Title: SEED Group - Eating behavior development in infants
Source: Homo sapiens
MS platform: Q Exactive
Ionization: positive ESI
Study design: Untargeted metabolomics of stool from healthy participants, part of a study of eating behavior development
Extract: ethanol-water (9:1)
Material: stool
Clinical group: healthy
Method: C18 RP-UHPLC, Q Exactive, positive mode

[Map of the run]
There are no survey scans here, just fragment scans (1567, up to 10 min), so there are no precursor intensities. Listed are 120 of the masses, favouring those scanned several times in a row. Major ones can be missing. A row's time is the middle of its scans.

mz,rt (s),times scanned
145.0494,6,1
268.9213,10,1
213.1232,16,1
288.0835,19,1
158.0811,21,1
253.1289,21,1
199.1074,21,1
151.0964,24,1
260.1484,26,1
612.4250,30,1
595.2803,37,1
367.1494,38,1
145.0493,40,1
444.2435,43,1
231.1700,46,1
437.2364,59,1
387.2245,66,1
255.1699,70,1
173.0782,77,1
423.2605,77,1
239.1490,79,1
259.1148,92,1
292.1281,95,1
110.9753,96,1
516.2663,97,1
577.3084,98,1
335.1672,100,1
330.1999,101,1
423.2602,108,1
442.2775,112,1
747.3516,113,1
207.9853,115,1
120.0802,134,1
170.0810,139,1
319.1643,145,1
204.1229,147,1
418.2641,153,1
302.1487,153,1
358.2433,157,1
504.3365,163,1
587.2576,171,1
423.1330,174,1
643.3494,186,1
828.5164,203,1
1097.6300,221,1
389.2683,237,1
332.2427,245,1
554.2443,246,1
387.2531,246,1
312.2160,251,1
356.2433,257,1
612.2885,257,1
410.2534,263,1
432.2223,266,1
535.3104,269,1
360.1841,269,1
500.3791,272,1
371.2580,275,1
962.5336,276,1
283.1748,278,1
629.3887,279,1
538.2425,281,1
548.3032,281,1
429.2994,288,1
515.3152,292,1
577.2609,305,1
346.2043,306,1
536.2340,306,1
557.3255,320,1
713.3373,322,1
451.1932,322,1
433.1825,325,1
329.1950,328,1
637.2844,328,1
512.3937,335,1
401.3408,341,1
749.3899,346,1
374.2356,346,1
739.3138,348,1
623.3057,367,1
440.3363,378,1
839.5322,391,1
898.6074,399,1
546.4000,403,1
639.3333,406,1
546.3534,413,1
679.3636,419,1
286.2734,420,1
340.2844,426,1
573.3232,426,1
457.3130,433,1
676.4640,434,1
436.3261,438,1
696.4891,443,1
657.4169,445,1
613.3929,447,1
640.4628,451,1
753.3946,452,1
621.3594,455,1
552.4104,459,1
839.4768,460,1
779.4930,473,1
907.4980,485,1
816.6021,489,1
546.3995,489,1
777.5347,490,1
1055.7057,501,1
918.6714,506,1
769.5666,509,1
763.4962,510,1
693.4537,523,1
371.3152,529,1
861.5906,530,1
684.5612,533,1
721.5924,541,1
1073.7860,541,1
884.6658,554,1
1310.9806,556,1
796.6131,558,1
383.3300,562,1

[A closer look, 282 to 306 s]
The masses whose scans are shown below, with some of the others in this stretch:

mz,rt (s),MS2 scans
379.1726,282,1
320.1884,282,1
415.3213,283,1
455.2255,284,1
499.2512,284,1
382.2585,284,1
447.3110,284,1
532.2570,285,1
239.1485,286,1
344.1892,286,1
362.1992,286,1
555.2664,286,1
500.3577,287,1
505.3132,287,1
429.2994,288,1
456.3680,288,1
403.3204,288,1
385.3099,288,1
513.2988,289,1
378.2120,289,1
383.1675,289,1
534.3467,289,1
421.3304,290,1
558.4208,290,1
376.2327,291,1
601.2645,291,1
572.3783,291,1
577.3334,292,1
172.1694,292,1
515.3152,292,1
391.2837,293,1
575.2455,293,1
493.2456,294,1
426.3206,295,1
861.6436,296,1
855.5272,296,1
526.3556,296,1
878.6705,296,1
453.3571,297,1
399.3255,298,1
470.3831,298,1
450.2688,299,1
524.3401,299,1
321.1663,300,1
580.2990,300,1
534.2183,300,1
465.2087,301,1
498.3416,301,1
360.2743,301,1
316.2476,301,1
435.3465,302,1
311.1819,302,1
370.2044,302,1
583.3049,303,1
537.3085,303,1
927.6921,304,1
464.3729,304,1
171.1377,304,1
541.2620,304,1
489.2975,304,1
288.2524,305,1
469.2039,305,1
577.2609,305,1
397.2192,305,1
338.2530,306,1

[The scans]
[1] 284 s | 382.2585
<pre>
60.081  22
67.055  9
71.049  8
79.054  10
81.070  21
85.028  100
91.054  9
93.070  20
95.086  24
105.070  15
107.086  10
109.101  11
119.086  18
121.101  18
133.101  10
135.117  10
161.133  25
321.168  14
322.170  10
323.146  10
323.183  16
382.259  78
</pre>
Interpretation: Fragments are those of a acylcarnitine. Mass fits CAR 14:3;O, C21H35NO5, as [M+H]+.
Assigned peaks:
m/z 60.081 C3H10N+
m/z 67.055 C5H7+
m/z 71.049 C4H7O+
m/z 79.054 C6H7+
m/z 81.070 C6H9+
m/z 85.028 C4H5O2+
m/z 91.054 C7H7+
m/z 93.070 C7H9+
m/z 95.086 C7H11+
m/z 105.070 C8H9+
m/z 107.086 C8H11+
m/z 109.101 C8H13+
m/z 119.086 C9H11+
m/z 121.101 C9H13+
m/z 135.117 C10H15+
m/z 161.133 C12H17+
m/z 382.259 C21H36NO5+ (precursor)

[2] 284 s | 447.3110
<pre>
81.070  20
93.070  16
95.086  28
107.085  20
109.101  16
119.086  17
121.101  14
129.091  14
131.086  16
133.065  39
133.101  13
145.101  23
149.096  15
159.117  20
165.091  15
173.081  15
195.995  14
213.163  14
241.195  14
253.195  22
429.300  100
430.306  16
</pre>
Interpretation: Tentative composition C27H43O5+.
Assigned peaks:
m/z 81.070 C6H9+
m/z 93.070 C7H9+
m/z 95.086 C7H11+
m/z 107.085 C8H11+
m/z 109.101 C8H13+
m/z 119.086 C9H11+
m/z 121.101 C9H13+
m/z 129.091 C7H13O2+
m/z 131.086 C10H11+
m/z 133.065 C9H9O+
m/z 145.101 C11H13+
m/z 149.096 C10H13O+
m/z 159.117 C12H15+
m/z 165.091 C10H13O2+
m/z 173.081 C8H13O4+
m/z 213.163 C16H21+
m/z 241.195 C18H25+
m/z 253.195 C19H25+ (C8H18O5 lost)
m/z 429.300 C27H41O4+ (H2O lost)

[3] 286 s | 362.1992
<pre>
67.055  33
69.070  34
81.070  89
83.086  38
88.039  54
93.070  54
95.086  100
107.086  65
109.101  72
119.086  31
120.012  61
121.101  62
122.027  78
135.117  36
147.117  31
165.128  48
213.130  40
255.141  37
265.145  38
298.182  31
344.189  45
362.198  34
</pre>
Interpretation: Tentative composition C17H32NO5S+.
Assigned peaks:
m/z 67.055 C5H7+
m/z 69.070 C5H9+
m/z 81.070 C6H9+
m/z 83.086 C6H11+
m/z 88.039 C3H6NO2+
m/z 93.070 C7H9+
m/z 95.086 C7H11+
m/z 107.086 C8H11+
m/z 109.101 C8H13+
m/z 119.086 C9H11+
m/z 120.012 C3H6NO2S+
m/z 121.101 C9H13+
m/z 122.027 C3H8NO2S+
m/z 135.117 C10H15+
m/z 147.117 C11H15+
m/z 165.128 C11H17O+ (C6H15NO4S lost)
m/z 213.130 C12H21OS+ (C5H11NO4 lost)
m/z 255.141 C14H23O2S+ (C3H9NO3 lost)
m/z 265.145 C15H21O4+
m/z 344.189 C17H30NO4S+ (H2O lost)
m/z 362.198 C17H32NO5S+ (precursor)

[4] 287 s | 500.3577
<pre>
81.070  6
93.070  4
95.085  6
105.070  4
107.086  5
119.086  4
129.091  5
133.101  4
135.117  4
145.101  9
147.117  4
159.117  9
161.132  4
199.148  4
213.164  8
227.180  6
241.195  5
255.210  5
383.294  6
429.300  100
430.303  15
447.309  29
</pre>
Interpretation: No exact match. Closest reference: trihydroxycholestanoic acid, CC(CCCC(C)C1CCC2C3C(O)CC4CC(O)CCC4(C)C3CC(O)C12C)C(=O)O ([M+NH4]+ 468.3684), shifted by +31.9898 (+O2). (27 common, 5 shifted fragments) So [M+NH4]+ of C27H46O7. Probably two more oxygens; the site is not known. The link is tentative.
Assigned peaks:
m/z 81.070 C6H9+
m/z 93.070 C7H9+
m/z 95.085 C7H11+
m/z 105.070 C8H9+
m/z 107.086 C8H11+
m/z 119.086 C9H11+
m/z 129.091 C7H13O2+
m/z 135.117 C10H15+
m/z 145.101 C11H13+
m/z 147.117 C11H15+
m/z 159.117 C12H15+
m/z 161.132 C12H17+
m/z 199.148 C15H19+
m/z 213.164 C16H21+
m/z 227.180 C17H23+
m/z 241.195 C18H25+
m/z 255.210 C19H27+
m/z 429.300 C27H41O4+
m/z 447.309 C27H43O5+ (2 H2O + NH3 lost)

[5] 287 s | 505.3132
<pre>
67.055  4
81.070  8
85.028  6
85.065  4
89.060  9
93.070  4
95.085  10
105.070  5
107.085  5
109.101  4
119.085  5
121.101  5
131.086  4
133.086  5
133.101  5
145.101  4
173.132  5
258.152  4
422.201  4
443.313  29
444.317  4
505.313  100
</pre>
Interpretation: Elutes with scan 4, and together they fit one molecule, C27H46O7, as [M+NH4]+ there and [M+Na]+ here. That would make the ion C27H46NaO7+.
Assigned peaks:
m/z 67.055 C5H7+
m/z 81.070 C6H9+
m/z 85.028 C4H5O2+
m/z 85.065 C5H9O+
m/z 93.070 C7H9+
m/z 95.085 C7H11+
m/z 105.070 C8H9+
m/z 107.085 C8H11+
m/z 109.101 C8H13+
m/z 119.085 C9H11+
m/z 121.101 C9H13+
m/z 131.086 C10H11+
m/z 145.101 C11H13+
m/z 173.132 C13H17+
m/z 443.313 C26H44NaO4+ (CH2O3 lost)
m/z 505.313 C27H46NaO7+ (precursor)

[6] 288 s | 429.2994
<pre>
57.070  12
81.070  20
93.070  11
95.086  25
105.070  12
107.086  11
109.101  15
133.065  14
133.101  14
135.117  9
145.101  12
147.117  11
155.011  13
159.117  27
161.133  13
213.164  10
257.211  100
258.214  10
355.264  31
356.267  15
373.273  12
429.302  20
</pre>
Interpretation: Ion formula C27H41O4+; adduct and structure open.
Assigned peaks:
m/z 57.070 C4H9+
m/z 81.070 C6H9+
m/z 93.070 C7H9+
m/z 95.086 C7H11+
m/z 105.070 C8H9+
m/z 107.086 C8H11+
m/z 109.101 C8H13+
m/z 133.065 C9H9O+
m/z 135.117 C10H15+
m/z 145.101 C11H13+
m/z 147.117 C11H15+
m/z 159.117 C12H15+
m/z 161.133 C12H17+
m/z 213.164 C16H21+
m/z 257.211 C15H29O3+ (C12H12O lost)
m/z 355.264 C24H35O2+ (C3H6O2 lost)
m/z 373.273 C24H37O3+ (C3H4O lost)
m/z 429.302 C27H41O4+ (precursor)
Chance of each structure:
CC(=O)OC1CC2C3(C)CCCC(C)(C)C3CCC2(C)C2CC=C(C=O)C(C=O)C12C as [M+H]+ 0.19
CC(CCC(=O)OCC(O)CO)C1CCC2C3CC(=O)C4CC(O)CCC4(C)C3CCC12C as [M+H-2H2O]+ (in silico) 0.03
not listed 0.78

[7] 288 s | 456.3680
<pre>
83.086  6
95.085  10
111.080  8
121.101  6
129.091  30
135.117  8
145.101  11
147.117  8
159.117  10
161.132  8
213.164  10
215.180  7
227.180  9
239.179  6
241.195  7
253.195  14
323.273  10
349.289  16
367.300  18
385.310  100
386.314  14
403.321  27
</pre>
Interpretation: Tentatively CC(O)C(O)CCC(C)C1CCC2C3C(O)CC4CC(O)CCC4(C)C3CC(O)C12C or a related isomer (C26H46O5, [M+NH4]+). Class: Steroids and steroid derivatives.
Assigned peaks:
m/z 83.086 C6H11+
m/z 95.085 C7H11+
m/z 111.080 C7H11O+
m/z 121.101 C9H13+
m/z 129.091 C7H13O2+
m/z 135.117 C10H15+
m/z 145.101 C11H13+
m/z 147.117 C11H15+
m/z 159.117 C12H15+
m/z 161.132 C12H17+
m/z 213.164 C16H21+
m/z 215.180 C16H23+
m/z 227.180 C17H23+
m/z 239.179 C18H23+
m/z 241.195 C18H25+
m/z 323.273 C24H35+
m/z 367.300 C26H39O+
m/z 385.310 C26H41O2+
m/z 403.321 C26H43O3+ (2 H2O + NH3 lost)
Chance of each structure for C26H46O5 [M+NH4]+:
CC(O)C(O)CCC(C)C1CCC2C3C(O)CC4CC(O)CCC4(C)C3CC(O)C12C 0.22
CC(CCC(O)CCO)C1CCC2C3C(O)CC4CC(O)CCC4(C)C3CC(O)C12C 0.13
not listed 0.65

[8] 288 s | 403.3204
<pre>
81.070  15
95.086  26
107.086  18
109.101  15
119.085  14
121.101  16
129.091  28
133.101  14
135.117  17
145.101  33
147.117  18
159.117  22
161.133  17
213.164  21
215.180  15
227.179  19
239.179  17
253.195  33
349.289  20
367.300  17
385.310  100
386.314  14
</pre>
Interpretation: Appears at about the same time as scan 7, and together they fit one molecule, C26H46O5, as [M+NH4]+ there and [M+H-2H2O]+ here. That would make the ion C26H43O3+.
Assigned peaks:
m/z 81.070 C6H9+
m/z 95.086 C7H11+
m/z 107.086 C8H11+
m/z 109.101 C8H13+
m/z 119.085 C9H11+
m/z 121.101 C9H13+
m/z 129.091 C7H13O2+
m/z 135.117 C10H15+
m/z 145.101 C11H13+
m/z 147.117 C11H15+
m/z 159.117 C12H15+
m/z 161.133 C12H17+
m/z 213.164 C16H21+ (C10H22O3 lost)
m/z 215.180 C16H23+ (C10H20O3 lost)
m/z 227.179 C17H23+ (C9H20O3 lost)
m/z 349.289 C26H37+ (3 H2O lost)
m/z 367.300 C26H39O+ (2 H2O lost)
m/z 385.310 C26H41O2+ (H2O lost)

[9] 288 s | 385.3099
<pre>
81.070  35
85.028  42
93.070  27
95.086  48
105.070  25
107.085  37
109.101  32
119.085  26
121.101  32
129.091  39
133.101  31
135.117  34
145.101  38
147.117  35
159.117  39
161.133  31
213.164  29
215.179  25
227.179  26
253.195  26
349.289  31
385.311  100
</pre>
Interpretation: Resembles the [M+H-H2O]+ spectrum of 24-oxocholesterol (LMST01010133) (CC(C)C(=O)CCC(C)C1CCC2C3CC=C4CC(O)CCC4(C)C3CCC12C, m/z 383.3308); the precursor differs by +O -CH2. 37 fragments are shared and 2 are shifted. Ion formula C26H41O2+. The formula is firmer than the structure.
Assigned peaks:
m/z 81.070 C6H9+
m/z 93.070 C7H9+
m/z 95.086 C7H11+
m/z 105.070 C8H9+
m/z 107.085 C8H11+
m/z 109.101 C8H13+
m/z 119.085 C9H11+
m/z 121.101 C9H13+
m/z 129.091 C7H13O2+
m/z 135.117 C10H15+
m/z 145.101 C11H13+
m/z 147.117 C11H15+
m/z 159.117 C12H15+
m/z 161.133 C12H17+
m/z 213.164 C16H21+ (C10H20O2 lost)
m/z 215.179 C16H23+ (C10H18O2 lost)
m/z 253.195 C19H25+ (C7H16O2 lost)
m/z 385.311 C26H41O2+ (precursor)

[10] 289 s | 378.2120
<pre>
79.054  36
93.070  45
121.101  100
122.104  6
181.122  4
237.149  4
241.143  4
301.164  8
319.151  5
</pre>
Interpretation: Likely formula C17H28O8 ([M+NH4]+, ion C17H32NO8+).
Assigned peaks:
m/z 79.054 C6H7+
m/z 93.070 C7H9+
m/z 121.101 C9H13+
m/z 241.143 C13H21O4+ (C4H11NO4 lost)
m/z 301.164 C15H25O6+ (C2H7NO2 lost)
Chance of each structure for C17H28O8 [M+NH4]+:
4,6,8-triacetyloxynonan-2-yl acetate, CC(=O)OC(C)CC(CC(CC(C)OC(C)=O)OC(C)=O)OC(C)=O 0.21
[5-acetyloxy-3,3-bis(2-acetyloxyethyl)pentyl] acetate, CC(=O)OCCC(CCOC(C)=O)(CCOC(C)=O)CCOC(C)=O 0.14
[(2R,3R,4R,5S)-3,4,5-triacetyloxynonan-2-yl] acetate, CCCCC(OC(C)=O)C(OC(C)=O)C(OC(C)=O)C(C)OC(C)=O 0.06
not listed 0.59

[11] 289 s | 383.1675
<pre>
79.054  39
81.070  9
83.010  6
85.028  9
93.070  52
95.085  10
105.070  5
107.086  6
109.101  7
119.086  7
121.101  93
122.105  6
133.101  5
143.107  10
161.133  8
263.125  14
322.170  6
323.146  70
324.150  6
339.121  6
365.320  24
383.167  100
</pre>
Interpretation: Elutes with scan 10, and the two masses fit one molecule, C17H28O8, as [M+NH4]+ there and [M+Na]+ here. That would make the ion C17H28NaO8+.
Assigned peaks:
m/z 79.054 C6H7+
m/z 81.070 C6H9+
m/z 83.010 C2H4NaO2+
m/z 85.028 C4H5O2+
m/z 93.070 C7H9+
m/z 95.085 C7H11+
m/z 105.070 C8H9+
m/z 107.086 C8H11+
m/z 109.101 C8H13+
m/z 119.086 C9H11+
m/z 121.101 C9H13+
m/z 143.107 C8H15O2+
m/z 161.133 C12H17+
m/z 263.125 C13H20NaO4+ (C4H8O4 lost)
m/z 323.146 C15H24NaO6+ (C2H4O2 lost)
m/z 383.167 C17H28NaO8+ (precursor)
Chance of each structure for C17H28O8 [M+Na]+:
[5-acetyloxy-3,3-bis(2-acetyloxyethyl)pentyl] acetate, CC(=O)OCCC(CCOC(C)=O)(CCOC(C)=O)CCOC(C)=O 0.24
4,6,8-triacetyloxynonan-2-yl acetate, CC(=O)OC(C)CC(CC(CC(C)OC(C)=O)OC(C)=O)OC(C)=O 0.17
[(2R,3R,4R,5S)-3,4,5-triacetyloxynonan-2-yl] acetate, CCCCC(OC(C)=O)C(OC(C)=O)C(OC(C)=O)C(C)OC(C)=O 0.06
[(2S,3S,4R)-2,3,4-triacetyloxynonyl] acetate, CCCCCC(OC(C)=O)C(OC(C)=O)C(COC(C)=O)OC(C)=O 0.04
not listed 0.49

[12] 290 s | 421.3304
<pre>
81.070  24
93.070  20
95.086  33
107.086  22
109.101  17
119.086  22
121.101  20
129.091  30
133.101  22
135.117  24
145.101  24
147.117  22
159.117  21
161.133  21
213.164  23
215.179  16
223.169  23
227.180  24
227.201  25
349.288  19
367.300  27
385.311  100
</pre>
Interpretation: Comes out with scan 7, and together they fit one molecule, C26H46O5, as [M+NH4]+ there and [M+H-H2O]+ here. So this ion is probably C26H45O4+.
Assigned peaks:
m/z 81.070 C6H9+
m/z 93.070 C7H9+
m/z 95.086 C7H11+
m/z 107.086 C8H11+
m/z 109.101 C8H13+
m/z 119.086 C9H11+
m/z 121.101 C9H13+
m/z 129.091 C7H13O2+
m/z 135.117 C10H15+
m/z 145.101 C11H13+
m/z 147.117 C11H15+
m/z 159.117 C12H15+
m/z 161.133 C12H17+
m/z 213.164 C16H21+
m/z 215.179 C16H23+
m/z 223.169 C14H23O2+ (C12H22O2 lost)
m/z 227.180 C17H23+
m/z 227.201 C14H27O2+ (C12H18O2 lost)
m/z 349.288 C26H37+
m/z 367.300 C26H39O+ (3 H2O lost)
m/z 385.311 C26H41O2+ (2 H2O lost)

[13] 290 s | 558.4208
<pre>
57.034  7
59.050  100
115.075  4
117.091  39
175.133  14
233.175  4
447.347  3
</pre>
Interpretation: [M+NH4]+ of C27H56O10: PPG (9), CC(O)COC(C)COC(C)COC(C)COC(C)COC(C)COC(C)COC(C)COC(C)CO. Class: Organooxygen compounds.
Assigned peaks:
m/z 57.034 C3H5O+
m/z 59.050 C3H7O+
m/z 117.091 C6H13O2+
m/z 175.133 C9H19O3+
m/z 233.175 C12H25O4+
Chance of each structure for C27H56O10 [M+NH4]+:
PPG (9), CC(O)COC(C)COC(C)COC(C)COC(C)COC(C)COC(C)COC(C)COC(C)CO 0.97
not listed 0.03

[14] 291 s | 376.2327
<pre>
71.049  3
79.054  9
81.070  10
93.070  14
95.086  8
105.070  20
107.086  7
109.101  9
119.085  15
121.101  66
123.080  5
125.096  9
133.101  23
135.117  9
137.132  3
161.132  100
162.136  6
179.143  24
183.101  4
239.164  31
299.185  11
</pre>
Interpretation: Likely formula C18H30O7 ([M+NH4]+, ion C18H34NO7+).
Assigned peaks:
m/z 79.054 C6H7+
m/z 81.070 C6H9+
m/z 93.070 C7H9+
m/z 95.086 C7H11+
m/z 105.070 C8H9+
m/z 107.086 C8H11+
m/z 109.101 C8H13+
m/z 119.085 C9H11+
m/z 121.101 C9H13+
m/z 123.080 C8H11O+
m/z 125.096 C8H13O+
m/z 135.117 C10H15+
m/z 161.132 C12H17+
m/z 179.143 C12H19O+ (C6H15NO6 lost)
m/z 183.101 C10H15O3+ (C8H19NO4 lost)
m/z 239.164 C14H23O3+ (C4H11NO4 lost)
m/z 299.185 C16H27O5+ (C2H7NO2 lost)

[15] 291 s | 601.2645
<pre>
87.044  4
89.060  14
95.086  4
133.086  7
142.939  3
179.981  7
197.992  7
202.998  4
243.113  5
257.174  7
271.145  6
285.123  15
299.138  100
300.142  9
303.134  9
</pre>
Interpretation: Ion formula C33H37N4O7+; adduct and structure open. Class: Tetrapyrroles and derivatives.
Assigned peaks:
m/z 87.044 C4H7O2+
m/z 243.113 C14H15N2O2+
m/z 257.174 C14H25O4+
m/z 271.145 C16H19N2O2+
m/z 285.123 C16H17N2O3+
m/z 299.138 C17H19N2O3+
m/z 303.134 C16H19N2O4+

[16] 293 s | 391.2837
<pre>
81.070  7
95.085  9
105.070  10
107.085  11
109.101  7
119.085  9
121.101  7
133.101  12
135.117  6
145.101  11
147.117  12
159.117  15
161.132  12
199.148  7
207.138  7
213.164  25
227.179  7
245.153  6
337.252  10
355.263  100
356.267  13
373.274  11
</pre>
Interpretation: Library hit: cholic acid; C24H40O5; [M+H-H2O]+; CC(CCC(=O)O)C1CCC2C3C(O)CC4CC(O)CCC4(C)C3CC(O)C12C. Ambiguous: 1,3,12-Trihydroxycholan-24-oic acid (CC(CCC(=O)O)C1CCC2C3CCC4CC(O)CC(O)C4(C)C3CC(O)C12C) fits too.
Assigned peaks:
m/z 95.085 C7H11+
m/z 105.070 C8H9+
m/z 107.085 C8H11+
m/z 109.101 C8H13+
m/z 119.085 C9H11+
m/z 121.101 C9H13+
m/z 135.117 C10H15+
m/z 145.101 C11H13+
m/z 147.117 C11H15+
m/z 159.117 C12H15+
m/z 161.132 C12H17+
m/z 199.148 C15H19+ (C9H20O4 lost)
m/z 207.138 C13H19O2+ (C11H20O2 lost)
m/z 213.164 C16H21+ (C8H18O4 lost)
m/z 227.179 C17H23+ (C7H16O4 lost)
m/z 245.153 C16H21O2+ (C8H18O2 lost)
m/z 337.252 C24H33O+ (3 H2O lost)
m/z 355.263 C24H35O2+ (2 H2O lost)

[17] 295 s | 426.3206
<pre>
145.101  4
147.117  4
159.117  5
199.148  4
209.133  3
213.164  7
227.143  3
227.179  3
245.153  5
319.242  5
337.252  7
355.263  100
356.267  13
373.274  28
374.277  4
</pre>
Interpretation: Neutral formula C24H40O5 ([M+NH4]+); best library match cholic acid, SMILES CC(CCC(=O)O)C1CCC2C3C(O)CC4CC(O)CCC4(C)C3CC(O)C12C.
Assigned peaks:
m/z 145.101 C11H13+
m/z 147.117 C11H15+
m/z 159.117 C12H15+
m/z 199.148 C15H19+
m/z 209.133 C16H17+
m/z 213.164 C16H21+
m/z 227.143 C16H19O+
m/z 227.179 C17H23+
m/z 337.252 C24H33O+
m/z 355.263 C24H35O2+
m/z 373.274 C24H37O3+ (2 H2O + NH3 lost)

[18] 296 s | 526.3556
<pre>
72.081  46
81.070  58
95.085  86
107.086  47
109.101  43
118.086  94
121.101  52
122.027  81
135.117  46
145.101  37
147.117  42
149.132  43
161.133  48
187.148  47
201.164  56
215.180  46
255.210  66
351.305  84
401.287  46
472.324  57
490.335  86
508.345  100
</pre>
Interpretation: Ion formula C29H52NO5S+; adduct and structure open. Class: Steroids and steroid derivatives.
Assigned peaks:
m/z 72.081 C4H10N+
m/z 81.070 C6H9+
m/z 95.085 C7H11+
m/z 107.086 C8H11+
m/z 109.101 C8H13+
m/z 118.086 C5H12NO2+
m/z 121.101 C9H13+
m/z 122.027 C3H8NO2S+
m/z 135.117 C10H15+
m/z 145.101 C11H13+
m/z 147.117 C11H15+
m/z 149.132 C11H17+
m/z 161.133 C12H17+
m/z 187.148 C14H19+
m/z 201.164 C15H21+
m/z 215.180 C16H23+
m/z 255.210 C19H27+
m/z 351.305 C26H39+
m/z 401.287 C26H41OS+
m/z 472.324 C29H46NO2S+ (3 H2O lost)
m/z 490.335 C29H48NO3S+ (2 H2O lost)
m/z 508.345 C29H50NO4S+ (H2O lost)

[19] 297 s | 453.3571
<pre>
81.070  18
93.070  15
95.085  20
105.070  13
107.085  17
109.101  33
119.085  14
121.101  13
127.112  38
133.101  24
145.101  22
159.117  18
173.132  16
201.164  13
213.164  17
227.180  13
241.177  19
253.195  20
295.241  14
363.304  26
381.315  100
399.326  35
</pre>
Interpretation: C27H48O5, [M+H]+: 5beta-Bufol or an isomer (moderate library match). CC(CCCC(C)(O)CO)C1CCC2C3C(O)CC4CC(O)CCC4(C)C3CC(O)C12C.
Assigned peaks:
m/z 105.070 C8H9+
m/z 107.085 C8H11+
m/z 109.101 C8H13+
m/z 119.085 C9H11+
m/z 121.101 C9H13+
m/z 127.112 C8H15O+
m/z 145.101 C11H13+
m/z 159.117 C12H15+
m/z 173.132 C13H17+
m/z 201.164 C15H21+
m/z 213.164 C16H21+
m/z 227.180 C17H23+
m/z 363.304 C27H39+
m/z 381.315 C27H41O+
m/z 399.326 C27H43O2+ (3 H2O lost)

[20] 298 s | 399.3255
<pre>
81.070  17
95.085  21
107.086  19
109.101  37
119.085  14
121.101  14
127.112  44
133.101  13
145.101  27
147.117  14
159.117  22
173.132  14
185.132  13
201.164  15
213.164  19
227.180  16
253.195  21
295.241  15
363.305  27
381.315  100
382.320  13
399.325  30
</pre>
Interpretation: Ion formula C27H43O2+; adduct and structure open. Class: Steroids and steroid derivatives.
Assigned peaks:
m/z 81.070 C6H9+
m/z 95.085 C7H11+
m/z 107.086 C8H11+
m/z 109.101 C8H13+
m/z 119.085 C9H11+
m/z 121.101 C9H13+
m/z 127.112 C8H15O+
m/z 145.101 C11H13+
m/z 147.117 C11H15+
m/z 159.117 C12H15+
m/z 173.132 C13H17+
m/z 185.132 C14H17+
m/z 201.164 C15H21+ (C12H22O2 lost)
m/z 213.164 C16H21+ (C11H22O2 lost)
m/z 227.180 C17H23+ (C10H20O2 lost)
m/z 253.195 C19H25+ (C8H18O2 lost)
m/z 295.241 C22H31+ (C5H12O2 lost)
m/z 363.305 C27H39+ (2 H2O lost)
m/z 381.315 C27H41O+ (H2O lost)
m/z 399.325 C27H43O2+ (precursor)

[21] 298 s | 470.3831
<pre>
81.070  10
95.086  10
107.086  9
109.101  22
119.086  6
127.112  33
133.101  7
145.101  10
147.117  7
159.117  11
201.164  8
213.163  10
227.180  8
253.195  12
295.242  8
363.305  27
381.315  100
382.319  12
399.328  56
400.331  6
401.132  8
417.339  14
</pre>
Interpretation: Comes out with scan 19, and the two masses fit one molecule, C27H48O5, as [M+H]+ there and [M+NH4]+ here. The ion is then C27H52NO5+.
Assigned peaks:
m/z 81.070 C6H9+
m/z 95.086 C7H11+
m/z 107.086 C8H11+
m/z 109.101 C8H13+
m/z 119.086 C9H11+
m/z 127.112 C8H15O+
m/z 145.101 C11H13+
m/z 147.117 C11H15+
m/z 159.117 C12H15+
m/z 201.164 C15H21+
m/z 213.163 C16H21+
m/z 227.180 C17H23+
m/z 253.195 C19H25+
m/z 381.315 C27H41O+
Chance of each structure for C27H48O5 [M+NH4]+:
5beta-Bufol, CC(CCCC(C)(O)CO)C1CCC2C3C(O)CC4CC(O)CCC4(C)C3CC(O)C12C 0.14
5b-Cholestane-3a,7a,12a,24,25-pentol, CC(CCC(O)C(C)(C)O)C1CCC2C3C(O)CC4CC(O)CCC4(C)C3CC(O)C12C 0.08
5b-Cholestane-3a,7a,12a,23R,25-pentol, CC(CC(O)CC(C)(C)O)C1CCC2C3C(O)CC4CC(O)CCC4(C)C3CC(O)C12C 0.05
5beta-cholestane-3alpha,7alpha,12alpha,24,26-pentol, CC(CO)C(O)CCC(C)C1CCC2C3C(O)CC4CC(O)CCC4(C)C3CC(O)C12C 0.04
not listed 0.69

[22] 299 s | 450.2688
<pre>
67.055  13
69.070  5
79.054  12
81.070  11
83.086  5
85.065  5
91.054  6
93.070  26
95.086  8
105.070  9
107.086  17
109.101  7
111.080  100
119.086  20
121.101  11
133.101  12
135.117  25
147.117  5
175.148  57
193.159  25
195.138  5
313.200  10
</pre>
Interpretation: Likely formula C21H36O9 ([M+NH4]+, ion C21H40NO9+). Class: Carboxylic acids and derivatives.
Assigned peaks:
m/z 67.055 C5H7+
m/z 69.070 C5H9+
m/z 79.054 C6H7+
m/z 81.070 C6H9+
m/z 83.086 C6H11+
m/z 85.065 C5H9O+
m/z 91.054 C7H7+
m/z 93.070 C7H9+
m/z 95.086 C7H11+
m/z 105.070 C8H9+
m/z 107.086 C8H11+
m/z 109.101 C8H13+
m/z 111.080 C7H11O+
m/z 119.086 C9H11+
m/z 121.101 C9H13+
m/z 135.117 C10H15+
m/z 147.117 C11H15+
m/z 175.148 C13H19+
m/z 193.159 C13H21O+
m/z 195.138 C12H19O2+
m/z 313.200 C17H29O5+ (C4H11NO4 lost)

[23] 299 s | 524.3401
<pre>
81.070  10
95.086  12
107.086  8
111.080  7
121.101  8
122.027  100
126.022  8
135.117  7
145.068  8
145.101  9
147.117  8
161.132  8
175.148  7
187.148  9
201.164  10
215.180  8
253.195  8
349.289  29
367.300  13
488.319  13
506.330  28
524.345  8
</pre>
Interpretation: Likely formula C29H49NO5S ([M+H]+, ion C29H50NO5S+). Class: Steroids and steroid derivatives.
Assigned peaks:
m/z 81.070 C6H9+
m/z 95.086 C7H11+
m/z 107.086 C8H11+
m/z 111.080 C7H11O+
m/z 121.101 C9H13+
m/z 122.027 C3H8NO2S+
m/z 126.022 C2H8NO3S+
m/z 135.117 C10H15+
m/z 145.068 C7H13OS+
m/z 145.101 C11H13+
m/z 147.117 C11H15+
m/z 161.132 C12H17+
m/z 175.148 C13H19+
m/z 187.148 C14H19+
m/z 201.164 C15H21+
m/z 215.180 C16H23+
m/z 253.195 C19H25+
m/z 349.289 C26H37+
m/z 367.300 C26H39O+
m/z 488.319 C29H46NO3S+ (2 H2O lost)
m/z 506.330 C29H48NO4S+ (H2O lost)
m/z 524.345 C29H50NO5S+ (precursor)

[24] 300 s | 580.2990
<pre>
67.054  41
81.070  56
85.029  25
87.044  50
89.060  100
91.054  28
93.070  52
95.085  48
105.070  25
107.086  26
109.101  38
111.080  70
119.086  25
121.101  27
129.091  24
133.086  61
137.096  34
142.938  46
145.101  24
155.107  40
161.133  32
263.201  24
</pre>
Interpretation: Low-mass fragments fit 161.133 C12H17+, 155.107 C9H15O2+, 145.101 C11H13+, 137.096 C9H13O+, 129.091 C7H13O2+, 121.101 C9H13+, 119.086 C9H11+, 111.080 C7H11O+, 109.101 C8H13+, 107.086 C8H11+, 105.070 C8H9+, 95.085 C7H11+, 93.070 C7H9+, 91.054 C7H7+, 89.060 C4H9O2+, 87.044 C4H7O2+, 85.029 C4H5O2+, 81.070 C6H9+, 67.054 C5H7+. No formula scored well. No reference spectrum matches.

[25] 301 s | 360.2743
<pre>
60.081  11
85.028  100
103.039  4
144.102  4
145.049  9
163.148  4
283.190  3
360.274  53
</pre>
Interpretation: [M+H]+ of CAR 12:0;O, C19H37NO5 (rule-based lipid annotation).
Assigned peaks:
m/z 60.081 C3H10N+
m/z 85.028 C4H5O2+
m/z 103.039 C4H7O3+
m/z 144.102 C7H14NO2+
m/z 145.049 C6H9O4+
m/z 360.274 C19H38NO5+ (precursor)

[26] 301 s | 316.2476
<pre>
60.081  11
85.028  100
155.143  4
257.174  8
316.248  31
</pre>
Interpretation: CAR 10:0, C17H33NO4, [M+H]+ (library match).
Assigned peaks:
m/z 60.081 C3H10N+
m/z 85.028 C4H5O2+
m/z 155.143 C10H19O+ (C7H15NO3 lost)
m/z 257.174 C14H25O4+ (C3H9N lost)
m/z 316.248 C17H34NO4+ (precursor)

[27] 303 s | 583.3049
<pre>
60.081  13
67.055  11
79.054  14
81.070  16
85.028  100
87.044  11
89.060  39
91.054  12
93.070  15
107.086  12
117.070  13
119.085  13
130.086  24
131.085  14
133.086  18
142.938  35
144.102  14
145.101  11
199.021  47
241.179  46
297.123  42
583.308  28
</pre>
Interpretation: Low-mass fragments fit 145.101 C11H13+, 144.102 C7H14NO2+, 131.085 C10H11+, 130.086 C6H12NO2+, 119.085 C9H11+, 117.070 C9H9+, 107.086 C8H11+, 93.070 C7H9+, 91.054 C7H7+, 89.060 C4H9O2+, 87.044 C4H7O2+, 85.028 C4H5O2+, 81.070 C6H9+, 79.054 C6H7+, 67.055 C5H7+, 60.081 C3H10N+. No formula scored well. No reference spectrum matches.

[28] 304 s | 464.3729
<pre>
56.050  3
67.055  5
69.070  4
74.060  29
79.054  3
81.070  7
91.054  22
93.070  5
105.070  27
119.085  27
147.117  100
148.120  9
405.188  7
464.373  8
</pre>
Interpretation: Tentative composition C28H50NO4+.
Assigned peaks:
m/z 67.055 C5H7+
m/z 74.060 C3H8NO+
m/z 81.070 C6H9+
m/z 91.054 C7H7+
m/z 93.070 C7H9+
m/z 105.070 C8H9+
m/z 119.085 C9H11+
m/z 147.117 C11H15+
m/z 464.373 C28H50NO4+ (precursor)

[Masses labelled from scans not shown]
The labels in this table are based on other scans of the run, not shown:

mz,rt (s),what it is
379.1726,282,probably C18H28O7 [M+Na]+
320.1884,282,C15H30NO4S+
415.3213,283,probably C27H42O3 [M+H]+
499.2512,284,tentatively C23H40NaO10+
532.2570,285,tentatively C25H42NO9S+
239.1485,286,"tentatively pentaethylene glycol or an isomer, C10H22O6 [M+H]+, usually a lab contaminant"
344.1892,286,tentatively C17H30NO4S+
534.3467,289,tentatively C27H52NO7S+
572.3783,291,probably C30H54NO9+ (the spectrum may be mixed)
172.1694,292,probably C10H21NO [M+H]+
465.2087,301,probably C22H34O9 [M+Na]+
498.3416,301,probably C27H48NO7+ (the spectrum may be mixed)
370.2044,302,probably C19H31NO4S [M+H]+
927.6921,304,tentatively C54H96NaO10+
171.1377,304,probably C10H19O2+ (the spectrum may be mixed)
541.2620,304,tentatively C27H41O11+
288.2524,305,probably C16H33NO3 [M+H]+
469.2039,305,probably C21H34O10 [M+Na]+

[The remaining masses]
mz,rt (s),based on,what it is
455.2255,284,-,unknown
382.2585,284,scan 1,"CAR 14:3;O, C21H35NO5 [M+H]+"
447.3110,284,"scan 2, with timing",probably [M+H-2H2O]+ of the molecule that gives 500.3577 (C27H46O7)
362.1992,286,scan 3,tentatively C17H32NO5S+
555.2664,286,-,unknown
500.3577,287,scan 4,probably C27H46O7 [M+NH4]+
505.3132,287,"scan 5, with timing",probably [M+Na]+ of the molecule that gives 500.3577 (C27H46O7)
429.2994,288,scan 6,C27H41O4+
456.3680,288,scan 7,"tentatively CC(O)C(O)CCC(C)C1CCC2C3C(O)CC4CC(O)CCC4(C)C3CC(O)C12C or an isomer, C26H46O5 [M+NH4]+"
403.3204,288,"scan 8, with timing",probably [M+H-2H2O]+ of the molecule that gives 456.3680 (C26H46O5)
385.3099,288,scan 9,C26H41O2+
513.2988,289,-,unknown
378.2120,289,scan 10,probably C17H28O8 [M+NH4]+
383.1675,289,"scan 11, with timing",probably [M+Na]+ of the molecule that gives 378.2120 (C17H28O8)
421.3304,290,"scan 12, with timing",probably [M+H-H2O]+ of the molecule that gives 456.3680 (C26H46O5)
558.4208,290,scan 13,"PPG (9), C27H56O10 [M+NH4]+, usually a lab contaminant"
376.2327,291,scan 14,probably C18H30O7 [M+NH4]+
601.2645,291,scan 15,C33H37N4O7+
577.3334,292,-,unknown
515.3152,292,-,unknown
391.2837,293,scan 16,"putatively cholic acid or an isomer, C24H40O5 [M+H-H2O]+"
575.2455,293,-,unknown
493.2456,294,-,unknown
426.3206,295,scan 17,"putatively cholic acid, C24H40O5 [M+NH4]+"
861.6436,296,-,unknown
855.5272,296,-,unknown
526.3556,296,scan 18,C29H52NO5S+
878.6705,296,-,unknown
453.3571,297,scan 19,"tentatively 5beta-Bufol or an isomer, C27H48O5 [M+H]+"
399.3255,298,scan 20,C27H43O2+
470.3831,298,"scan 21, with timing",probably [M+NH4]+ of the molecule that gives 453.3571 (tentatively 5beta-Bufol or an isomer)
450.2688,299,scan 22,probably C21H36O9 [M+NH4]+
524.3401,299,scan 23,probably C29H49NO5S [M+H]+
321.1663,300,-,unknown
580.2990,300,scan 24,unknown
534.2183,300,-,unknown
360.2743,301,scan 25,"CAR 12:0;O, C19H37NO5 [M+H]+"
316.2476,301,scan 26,"putatively CAR 10:0, C17H33NO4 [M+H]+"
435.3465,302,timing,probably [M+H-H2O]+ of the molecule that gives 453.3571 (tentatively 5beta-Bufol or an isomer)
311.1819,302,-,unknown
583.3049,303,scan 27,unknown
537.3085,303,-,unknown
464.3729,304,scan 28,tentatively C28H50NO4+
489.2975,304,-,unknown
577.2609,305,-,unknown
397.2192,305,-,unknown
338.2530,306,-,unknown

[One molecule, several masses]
- At 287 s, 3 masses probably come from one molecule, C27H46O7: 500.3577 [M+NH4]+, 505.3132 [M+Na]+ and 447.3110 [M+H-2H2O]+.
- At 288 s, 3 masses probably come from one molecule, tentatively CC(O)C(O)CCC(C)C1CCC2C3C(O)CC4CC(O)CCC4(C)C3CC(O)C12C or an isomer (C26H46O5): 456.3680 [M+NH4]+, 421.3304 [M+H-H2O]+ and 403.3204 [M+H-2H2O]+.
- At 289 s, 2 masses probably come from one molecule, C17H28O8: 378.2120 [M+NH4]+ and 383.1675 [M+Na]+.
- At 297 s, 3 masses probably come from one molecule, tentatively 5beta-Bufol or an isomer (C27H48O5): 453.3571 [M+H]+, 470.3831 [M+NH4]+ and 435.3465 [M+H-H2O]+.